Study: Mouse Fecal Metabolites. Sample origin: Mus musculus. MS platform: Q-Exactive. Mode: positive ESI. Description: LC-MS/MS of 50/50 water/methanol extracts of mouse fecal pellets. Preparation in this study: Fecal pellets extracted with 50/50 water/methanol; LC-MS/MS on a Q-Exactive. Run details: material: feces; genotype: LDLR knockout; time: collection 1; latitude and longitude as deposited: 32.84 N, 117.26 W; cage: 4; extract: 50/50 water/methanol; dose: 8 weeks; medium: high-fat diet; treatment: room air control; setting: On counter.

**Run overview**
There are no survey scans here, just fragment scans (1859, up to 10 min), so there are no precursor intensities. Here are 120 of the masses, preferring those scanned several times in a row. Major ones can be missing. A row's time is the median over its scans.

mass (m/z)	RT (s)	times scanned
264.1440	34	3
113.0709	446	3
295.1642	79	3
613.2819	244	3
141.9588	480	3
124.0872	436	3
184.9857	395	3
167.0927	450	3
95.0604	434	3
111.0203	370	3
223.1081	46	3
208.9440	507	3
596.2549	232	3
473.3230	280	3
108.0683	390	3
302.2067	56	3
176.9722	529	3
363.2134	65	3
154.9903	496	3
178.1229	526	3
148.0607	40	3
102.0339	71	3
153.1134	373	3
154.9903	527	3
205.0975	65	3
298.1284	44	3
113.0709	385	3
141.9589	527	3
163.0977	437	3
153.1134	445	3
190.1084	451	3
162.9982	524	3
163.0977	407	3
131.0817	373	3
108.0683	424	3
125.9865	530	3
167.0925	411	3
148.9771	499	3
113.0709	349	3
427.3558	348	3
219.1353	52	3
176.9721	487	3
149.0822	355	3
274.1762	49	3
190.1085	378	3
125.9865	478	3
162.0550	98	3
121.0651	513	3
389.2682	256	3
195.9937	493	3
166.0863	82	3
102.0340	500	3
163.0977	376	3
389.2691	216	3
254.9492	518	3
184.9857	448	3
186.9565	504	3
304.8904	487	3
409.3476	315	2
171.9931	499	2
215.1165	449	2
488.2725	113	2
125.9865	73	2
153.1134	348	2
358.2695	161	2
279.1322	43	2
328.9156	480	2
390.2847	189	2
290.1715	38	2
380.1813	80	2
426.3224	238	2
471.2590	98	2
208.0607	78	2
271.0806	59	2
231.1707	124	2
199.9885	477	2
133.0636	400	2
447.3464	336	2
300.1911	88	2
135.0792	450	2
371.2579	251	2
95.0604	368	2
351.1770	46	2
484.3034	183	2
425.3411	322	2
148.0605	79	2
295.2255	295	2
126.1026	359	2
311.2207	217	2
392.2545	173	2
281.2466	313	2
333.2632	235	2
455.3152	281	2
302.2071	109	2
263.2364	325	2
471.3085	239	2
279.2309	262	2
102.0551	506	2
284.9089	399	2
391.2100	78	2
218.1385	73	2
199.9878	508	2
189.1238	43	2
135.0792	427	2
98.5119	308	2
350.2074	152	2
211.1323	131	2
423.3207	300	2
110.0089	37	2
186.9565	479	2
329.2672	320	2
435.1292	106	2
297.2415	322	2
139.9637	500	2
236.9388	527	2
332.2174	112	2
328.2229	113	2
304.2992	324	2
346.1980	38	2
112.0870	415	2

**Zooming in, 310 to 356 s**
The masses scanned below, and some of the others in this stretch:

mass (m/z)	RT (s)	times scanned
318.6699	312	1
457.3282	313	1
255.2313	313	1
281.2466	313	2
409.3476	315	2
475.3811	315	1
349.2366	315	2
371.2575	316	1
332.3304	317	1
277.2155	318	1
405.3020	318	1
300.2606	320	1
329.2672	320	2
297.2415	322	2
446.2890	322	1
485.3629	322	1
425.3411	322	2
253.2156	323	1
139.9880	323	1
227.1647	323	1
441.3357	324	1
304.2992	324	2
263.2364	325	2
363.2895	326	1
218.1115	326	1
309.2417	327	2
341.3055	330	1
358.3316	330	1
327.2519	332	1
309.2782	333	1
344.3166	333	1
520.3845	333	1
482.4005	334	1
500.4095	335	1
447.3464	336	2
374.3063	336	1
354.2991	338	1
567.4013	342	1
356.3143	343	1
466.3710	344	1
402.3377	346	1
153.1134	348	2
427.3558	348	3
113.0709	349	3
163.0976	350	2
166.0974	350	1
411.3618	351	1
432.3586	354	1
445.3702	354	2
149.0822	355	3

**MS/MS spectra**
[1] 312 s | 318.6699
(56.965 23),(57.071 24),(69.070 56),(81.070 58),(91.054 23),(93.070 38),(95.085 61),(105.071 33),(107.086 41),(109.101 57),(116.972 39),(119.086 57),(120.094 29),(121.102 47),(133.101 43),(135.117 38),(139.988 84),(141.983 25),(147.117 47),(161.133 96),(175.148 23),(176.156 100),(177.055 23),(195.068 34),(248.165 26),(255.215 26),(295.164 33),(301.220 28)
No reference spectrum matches. No formula scored well. Small ions: 109.101 C8H13+, 107.086 C8H11+, 105.071 C8H9+, 95.085 C7H11+, 93.070 C7H9+, 91.054 C7H7+, 81.070 C6H9+, 69.070 C5H9+, 57.071 C4H9+. Possible markers: 91.054 (benzyl or tropylium).

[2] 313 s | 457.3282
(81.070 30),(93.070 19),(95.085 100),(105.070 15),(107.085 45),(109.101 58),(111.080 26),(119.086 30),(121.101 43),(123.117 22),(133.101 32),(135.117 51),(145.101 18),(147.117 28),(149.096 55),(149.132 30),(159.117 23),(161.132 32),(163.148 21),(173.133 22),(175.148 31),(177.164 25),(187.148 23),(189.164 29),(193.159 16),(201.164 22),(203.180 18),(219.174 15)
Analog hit: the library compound | CC(=CCCC(C)C1CCC2(C)C3=CCC4C(C)(C)C(=O)CCC4(C)C3CCC12C)C(=O)O | [M+H]+ | delta +1.9793 | +O -CH2. Ion C29H45O4+, neutral C29H44O4. The link is tentative.
Assigned peaks:
  203.180 C15H23+
  201.164 C15H21+
  189.164 C14H21+
  187.148 C14H19+
  175.148 C13H19+
  173.133 C13H17+
  163.148 C12H19+
  161.132 C12H17+
  159.117 C12H15+
  149.132 C11H17+
  149.096 C10H13O+
  147.117 C11H15+
  145.101 C11H13+
  135.117 C10H15+
  133.101 C10H13+
  123.117 C9H15+
  121.101 C9H13+
  119.086 C9H11+
  111.080 C7H11O+
  109.101 C8H13+
  107.085 C8H11+
  105.070 C8H9+
  95.085 C7H11+
  93.070 C7H9+
  81.070 C6H9+

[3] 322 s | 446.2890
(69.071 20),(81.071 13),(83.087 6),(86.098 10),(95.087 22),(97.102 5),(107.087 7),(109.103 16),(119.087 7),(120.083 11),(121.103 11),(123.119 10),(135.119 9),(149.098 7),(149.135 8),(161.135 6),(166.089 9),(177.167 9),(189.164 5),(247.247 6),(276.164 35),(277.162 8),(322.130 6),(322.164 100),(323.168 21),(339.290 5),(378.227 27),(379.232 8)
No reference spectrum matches. No formula scored well. Precursor loses C5H8 to 378.227. Small ions: 97.102 C7H13+, 95.087 C7H11+, 86.098 C5H12N+, 83.087 C6H11+, 81.071 C6H9+, 69.071 C5H9+.

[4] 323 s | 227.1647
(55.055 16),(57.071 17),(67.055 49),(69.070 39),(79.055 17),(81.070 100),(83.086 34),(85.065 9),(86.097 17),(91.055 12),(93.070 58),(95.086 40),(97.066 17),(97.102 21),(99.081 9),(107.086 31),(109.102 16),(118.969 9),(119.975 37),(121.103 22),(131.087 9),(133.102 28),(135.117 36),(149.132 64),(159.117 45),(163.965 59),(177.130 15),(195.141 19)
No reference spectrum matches. No formula scored well. Small ions: 149.132 C11H17+, 135.117 C10H15+, 109.102 C8H13+, 107.086 C8H11+, 99.081 C6H11O+, 97.102 C7H13+, 97.066 C6H9O+, 95.086 C7H11+, 93.070 C7H9+, 83.086 C6H11+, 81.070 C6H9+, 79.055 C6H7+, 69.070 C5H9+, 67.055 C5H7+, 57.071 C4H9+, 55.055 C4H7+.

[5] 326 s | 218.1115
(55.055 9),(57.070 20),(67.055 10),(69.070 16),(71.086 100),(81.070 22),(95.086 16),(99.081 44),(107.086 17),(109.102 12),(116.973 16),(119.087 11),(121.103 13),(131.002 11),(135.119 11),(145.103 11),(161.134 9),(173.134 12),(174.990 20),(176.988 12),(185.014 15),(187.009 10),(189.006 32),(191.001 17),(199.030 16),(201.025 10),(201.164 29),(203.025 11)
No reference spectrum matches. No formula scored well.

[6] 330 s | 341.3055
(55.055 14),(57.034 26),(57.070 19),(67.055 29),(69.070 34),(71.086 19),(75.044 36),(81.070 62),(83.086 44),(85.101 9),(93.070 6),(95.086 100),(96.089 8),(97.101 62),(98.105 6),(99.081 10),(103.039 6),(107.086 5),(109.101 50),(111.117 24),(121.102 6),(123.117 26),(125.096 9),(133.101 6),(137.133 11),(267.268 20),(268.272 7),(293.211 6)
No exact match. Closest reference: FA 22:1 ([M+H]+ 339.3258), shifted by +1.9793 (+O -CH2). Ion C21H41O3+, neutral C21H40O3. The formula is firmer than the structure.
Assigned peaks:
  137.133 C10H17+
  125.096 C8H13O+
  123.117 C9H15+
  121.102 C9H13+
  111.117 C8H15+
  109.101 C8H13+
  107.086 C8H11+
  99.081 C6H11O+
  97.101 C7H13+
  95.086 C7H11+
  93.070 C7H9+
  85.101 C6H13+
  83.086 C6H11+
  81.070 C6H9+
  71.086 C5H11+
  69.070 C5H9+
  67.055 C5H7+
  57.070 C4H9+
  57.034 C3H5O+
  55.055 C4H7+

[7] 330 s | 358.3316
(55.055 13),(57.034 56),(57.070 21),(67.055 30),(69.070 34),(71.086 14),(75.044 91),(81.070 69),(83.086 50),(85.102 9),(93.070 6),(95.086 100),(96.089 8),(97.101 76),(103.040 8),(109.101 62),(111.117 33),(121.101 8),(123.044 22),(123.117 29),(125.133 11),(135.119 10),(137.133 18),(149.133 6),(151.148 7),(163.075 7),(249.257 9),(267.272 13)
Appears at about the same time as scan 6, and together they fit one molecule, C21H40O3, as [M+H]+ there and [M+NH4]+ here. So this ion is probably C21H44NO3+.
Assigned peaks:
  249.257 C18H33+
  151.148 C11H19+
  149.133 C11H17+
  137.133 C10H17+
  125.133 C9H17+
  123.117 C9H15+
  121.101 C9H13+
  111.117 C8H15+
  109.101 C8H13+
  103.040 C4H7O3+
  97.101 C7H13+
  95.086 C7H11+
  93.070 C7H9+
  85.102 C6H13+
  83.086 C6H11+
  81.070 C6H9+
  75.044 C3H7O2+
  71.086 C5H11+
  69.070 C5H9+
  67.055 C5H7+
  57.070 C4H9+
  57.034 C3H5O+
  55.055 C4H7+

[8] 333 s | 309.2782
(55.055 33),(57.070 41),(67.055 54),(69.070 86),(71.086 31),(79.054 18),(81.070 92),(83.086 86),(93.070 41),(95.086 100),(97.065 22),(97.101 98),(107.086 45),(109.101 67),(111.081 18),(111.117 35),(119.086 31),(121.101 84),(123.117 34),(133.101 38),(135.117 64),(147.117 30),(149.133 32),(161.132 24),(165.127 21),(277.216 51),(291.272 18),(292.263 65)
Ion formula C20H37O2+; adduct and structure open. (p = 1.00).
Assigned peaks:
  165.127 C11H17O+
  161.132 C12H17+
  149.133 C11H17+
  147.117 C11H15+
  135.117 C10H15+
  133.101 C10H13+
  123.117 C9H15+
  121.101 C9H13+
  119.086 C9H11+
  111.117 C8H15+
  111.081 C7H11O+
  109.101 C8H13+
  107.086 C8H11+
  97.101 C7H13+
  97.065 C6H9O+
  95.086 C7H11+
  93.070 C7H9+
  83.086 C6H11+
  81.070 C6H9+
  79.054 C6H7+
  71.086 C5H11+
  69.070 C5H9+
  67.055 C5H7+
  57.070 C4H9+
  55.055 C4H7+

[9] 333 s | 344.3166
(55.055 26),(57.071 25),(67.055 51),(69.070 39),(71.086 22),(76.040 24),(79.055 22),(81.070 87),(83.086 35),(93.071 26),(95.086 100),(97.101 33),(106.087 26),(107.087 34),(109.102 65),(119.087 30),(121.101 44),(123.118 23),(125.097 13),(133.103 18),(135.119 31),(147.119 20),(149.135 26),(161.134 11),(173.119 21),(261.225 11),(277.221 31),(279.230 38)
Best ion formula, uncertain: C20H42NO3+. (p = 0.78).
Assigned peaks:
  161.134 C12H17+
  125.097 C8H13O+
  123.118 C9H15+
  121.101 C9H13+
  119.087 C9H11+
  109.102 C8H13+
  107.087 C8H11+
  97.101 C7H13+
  95.086 C7H11+
  93.071 C7H9+
  83.086 C6H11+
  81.070 C6H9+
  79.055 C6H7+
  71.086 C5H11+
  69.070 C5H9+
  67.055 C5H7+
  57.071 C4H9+
  55.055 C4H7+

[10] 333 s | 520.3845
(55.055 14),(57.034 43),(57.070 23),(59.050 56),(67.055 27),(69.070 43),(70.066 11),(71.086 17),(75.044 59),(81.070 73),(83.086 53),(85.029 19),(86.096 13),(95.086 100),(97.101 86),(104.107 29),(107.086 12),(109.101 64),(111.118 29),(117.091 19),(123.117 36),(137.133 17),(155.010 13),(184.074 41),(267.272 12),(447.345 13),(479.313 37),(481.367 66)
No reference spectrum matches. Tentative formulas, best first: C27H54NO8+, score 0.33. Small ions: 137.133 C10H17+, 123.117 C9H15+, 111.118 C8H15+, 109.101 C8H13+, 107.086 C8H11+, 104.107 C5H14NO+, 97.101 C7H13+, 95.086 C7H11+, 86.096 C5H12N+, 85.029 C4H5O2+, 83.086 C6H11+, 81.070 C6H9+, 75.044 C3H7O2+, 71.086 C5H11+, 70.066 C4H8N+, 69.070 C5H9+, 67.055 C5H7+, 59.050 C3H7O+, 57.070 C4H9+, 57.034 C3H5O+, 55.055 C4H7+. Possible markers: 104.107 (choline).

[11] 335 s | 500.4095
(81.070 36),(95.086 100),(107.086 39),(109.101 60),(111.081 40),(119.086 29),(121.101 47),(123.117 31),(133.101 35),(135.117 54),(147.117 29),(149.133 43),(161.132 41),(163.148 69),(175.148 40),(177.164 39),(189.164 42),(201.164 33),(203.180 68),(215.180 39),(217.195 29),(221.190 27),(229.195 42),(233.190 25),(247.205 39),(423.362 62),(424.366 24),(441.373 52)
Best ion formula, uncertain: C32H54NO3+. (p = 0.76).
Assigned peaks:
  441.373 C30H49O2+
  423.362 C30H47O+
  247.205 C17H27O+
  233.190 C16H25O+
  229.195 C17H25+
  221.190 C15H25O+
  217.195 C16H25+
  215.180 C16H23+
  203.180 C15H23+
  201.164 C15H21+
  189.164 C14H21+
  177.164 C13H21+
  175.148 C13H19+
  163.148 C12H19+
  161.132 C12H17+
  149.133 C11H17+
  147.117 C11H15+
  135.117 C10H15+
  133.101 C10H13+
  123.117 C9H15+
  121.101 C9H13+
  119.086 C9H11+
  111.081 C7H11O+
  109.101 C8H13+
  107.086 C8H11+
  95.086 C7H11+
  81.070 C6H9+

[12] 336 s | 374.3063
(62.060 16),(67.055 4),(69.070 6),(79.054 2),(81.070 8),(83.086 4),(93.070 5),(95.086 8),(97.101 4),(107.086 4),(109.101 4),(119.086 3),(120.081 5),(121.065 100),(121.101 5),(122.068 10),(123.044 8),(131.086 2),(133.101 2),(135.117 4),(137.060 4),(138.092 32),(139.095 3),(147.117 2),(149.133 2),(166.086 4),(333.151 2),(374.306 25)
Ion formula C24H40NO2+; adduct and structure open. (p = 1.00).
Assigned peaks:
  374.306 C24H40NO2+ (precursor)
  166.086 C9H12NO2+
  138.092 C8H12NO+
  123.044 C7H7O2+
  121.101 C9H13+
  121.065 C8H9O+
  120.081 C8H10N+
  109.101 C8H13+
  97.101 C7H13+
  95.086 C7H11+
  93.070 C7H9+
  83.086 C6H11+
  81.070 C6H9+
  69.070 C5H9+
  62.060 C2H8NO+

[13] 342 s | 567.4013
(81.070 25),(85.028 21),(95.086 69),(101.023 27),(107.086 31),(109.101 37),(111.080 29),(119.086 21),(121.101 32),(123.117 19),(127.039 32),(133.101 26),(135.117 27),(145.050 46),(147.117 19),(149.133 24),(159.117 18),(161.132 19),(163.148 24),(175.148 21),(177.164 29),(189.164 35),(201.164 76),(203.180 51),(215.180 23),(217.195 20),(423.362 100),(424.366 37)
Ion formula C36H55O5+; adduct and structure open. (p = 0.97). Likely class: Prenol lipids.
Assigned peaks:
  423.362 C30H47O+
  217.195 C16H25+
  215.180 C16H23+
  203.180 C15H23+
  201.164 C15H21+
  189.164 C14H21+
  177.164 C13H21+
  175.148 C13H19+
  163.148 C12H19+
  161.132 C12H17+
  159.117 C12H15+
  149.133 C11H17+
  147.117 C11H15+
  145.050 C6H9O4+
  135.117 C10H15+
  133.101 C10H13+
  127.039 C6H7O3+
  123.117 C9H15+
  121.101 C9H13+
  119.086 C9H11+
  111.080 C7H11O+
  109.101 C8H13+
  107.086 C8H11+
  101.023 C4H5O3+
  95.086 C7H11+
  85.028 C4H5O2+
  81.070 C6H9+

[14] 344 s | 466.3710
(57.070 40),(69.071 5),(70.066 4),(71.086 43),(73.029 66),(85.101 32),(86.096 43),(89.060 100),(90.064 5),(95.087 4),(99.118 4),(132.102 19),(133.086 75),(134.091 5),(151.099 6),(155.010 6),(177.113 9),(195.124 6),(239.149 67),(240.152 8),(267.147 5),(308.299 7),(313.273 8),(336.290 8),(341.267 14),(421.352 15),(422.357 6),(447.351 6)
Ion formula C24H52NO7+; adduct and structure open. (p = 0.90). Likely class: Carboxylic acids and derivatives.
Assigned peaks:
  421.352 C23H49O6+
  336.290 C21H38NO2+
  239.149 C10H23O6+
  195.124 C8H19O5+
  99.118 C7H15+
  95.087 C7H11+
  85.101 C6H13+
  73.029 C3H5O2+
  71.086 C5H11+
  69.071 C5H9+
  57.070 C4H9+

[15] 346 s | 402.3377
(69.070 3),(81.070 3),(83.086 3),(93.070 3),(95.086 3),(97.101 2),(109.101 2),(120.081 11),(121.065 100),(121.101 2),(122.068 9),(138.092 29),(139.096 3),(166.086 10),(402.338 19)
Likely formula C26H43NO2 ([M+H]+, ion C26H44NO2+). (p = 0.92).
Assigned peaks:
  402.338 C26H44NO2+ (precursor)
  166.086 C9H12NO2+
  138.092 C8H12NO+
  121.065 C8H9O+
  120.081 C8H10N+

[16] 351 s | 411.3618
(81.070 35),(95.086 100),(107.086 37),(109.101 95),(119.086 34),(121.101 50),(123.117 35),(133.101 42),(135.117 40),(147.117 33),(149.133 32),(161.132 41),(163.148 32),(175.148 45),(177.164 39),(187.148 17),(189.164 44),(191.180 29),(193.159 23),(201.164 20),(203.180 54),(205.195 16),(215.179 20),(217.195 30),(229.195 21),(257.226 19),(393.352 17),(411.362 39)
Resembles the [M+H-H2O]+ spectrum of Beta-Boswellic acid (CC1CCC2(C)CCC3(C)C(=CCC4C5(C)CCC(O)C(C)(C(=O)O)C5CCC43C)C2C1C, m/z 439.3571); the precursor differs by -CO. Ion formula C29H47O+. The link is tentative.
Assigned peaks:
  411.362 C29H47O+ (precursor)
  217.195 C16H25+
  215.179 C16H23+
  205.195 C15H25+
  203.180 C15H23+
  201.164 C15H21+
  193.159 C13H21O+
  191.180 C14H23+
  189.164 C14H21+
  187.148 C14H19+
  177.164 C13H21+
  175.148 C13H19+
  163.148 C12H19+
  161.132 C12H17+
  149.133 C11H17+
  147.117 C11H15+
  135.117 C10H15+
  133.101 C10H13+
  123.117 C9H15+
  121.101 C9H13+
  119.086 C9H11+
  109.101 C8H13+
  107.086 C8H11+
  95.086 C7H11+
  81.070 C6H9+

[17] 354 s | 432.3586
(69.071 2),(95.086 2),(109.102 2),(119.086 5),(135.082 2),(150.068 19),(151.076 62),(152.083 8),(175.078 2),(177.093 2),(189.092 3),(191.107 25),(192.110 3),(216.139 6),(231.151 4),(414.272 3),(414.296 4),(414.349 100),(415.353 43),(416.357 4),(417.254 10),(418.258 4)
Best formula C26H45N3O2 as [M+H]+; not identified further.
Assigned peaks:
  414.349 C26H44N3O+
  216.139 C14H18NO+
  191.107 C12H15O2+
  151.076 C9H11O2+
  119.086 C9H11+

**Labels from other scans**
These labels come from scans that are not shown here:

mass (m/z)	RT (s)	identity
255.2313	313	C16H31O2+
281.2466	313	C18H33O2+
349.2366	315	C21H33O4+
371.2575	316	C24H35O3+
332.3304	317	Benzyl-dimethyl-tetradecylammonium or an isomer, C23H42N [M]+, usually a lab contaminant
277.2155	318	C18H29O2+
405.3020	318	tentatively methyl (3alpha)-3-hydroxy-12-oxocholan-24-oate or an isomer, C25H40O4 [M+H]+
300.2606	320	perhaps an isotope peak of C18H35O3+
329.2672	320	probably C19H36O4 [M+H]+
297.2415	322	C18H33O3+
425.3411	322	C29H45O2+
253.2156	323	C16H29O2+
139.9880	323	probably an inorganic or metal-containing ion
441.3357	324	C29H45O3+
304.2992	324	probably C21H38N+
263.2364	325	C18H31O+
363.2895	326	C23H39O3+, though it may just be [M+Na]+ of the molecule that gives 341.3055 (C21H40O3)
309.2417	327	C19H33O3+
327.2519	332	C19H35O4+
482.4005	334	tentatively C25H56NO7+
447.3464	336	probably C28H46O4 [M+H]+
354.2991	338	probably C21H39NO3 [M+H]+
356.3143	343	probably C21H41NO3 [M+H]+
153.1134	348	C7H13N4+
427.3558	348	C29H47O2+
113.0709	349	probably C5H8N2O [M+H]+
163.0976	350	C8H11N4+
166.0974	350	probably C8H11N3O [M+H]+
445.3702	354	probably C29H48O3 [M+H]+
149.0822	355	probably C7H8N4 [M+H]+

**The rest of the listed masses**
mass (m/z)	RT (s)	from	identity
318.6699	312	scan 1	no label
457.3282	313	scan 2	probably C29H44O4 [M+H]+
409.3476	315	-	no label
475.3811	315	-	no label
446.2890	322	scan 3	no label
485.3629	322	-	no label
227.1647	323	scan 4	no label
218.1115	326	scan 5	no label
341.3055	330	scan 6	probably C21H40O3 [M+H]+
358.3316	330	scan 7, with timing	probably [M+NH4]+ of the molecule that gives 341.3055 (C21H40O3)
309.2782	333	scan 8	C20H37O2+
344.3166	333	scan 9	tentatively C20H42NO3+
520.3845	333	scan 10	no label
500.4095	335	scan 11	tentatively C32H54NO3+
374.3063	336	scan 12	C24H40NO2+
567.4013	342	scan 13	C36H55O5+
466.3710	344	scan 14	C24H52NO7+
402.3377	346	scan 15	probably C26H43NO2 [M+H]+
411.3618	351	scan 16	C29H47O+
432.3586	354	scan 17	probably C26H45N3O2 [M+H]+

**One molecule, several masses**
- At 330 s, 2 masses probably come from one molecule, C21H40O3: 341.3055 [M+H]+ and 358.3316 [M+NH4]+.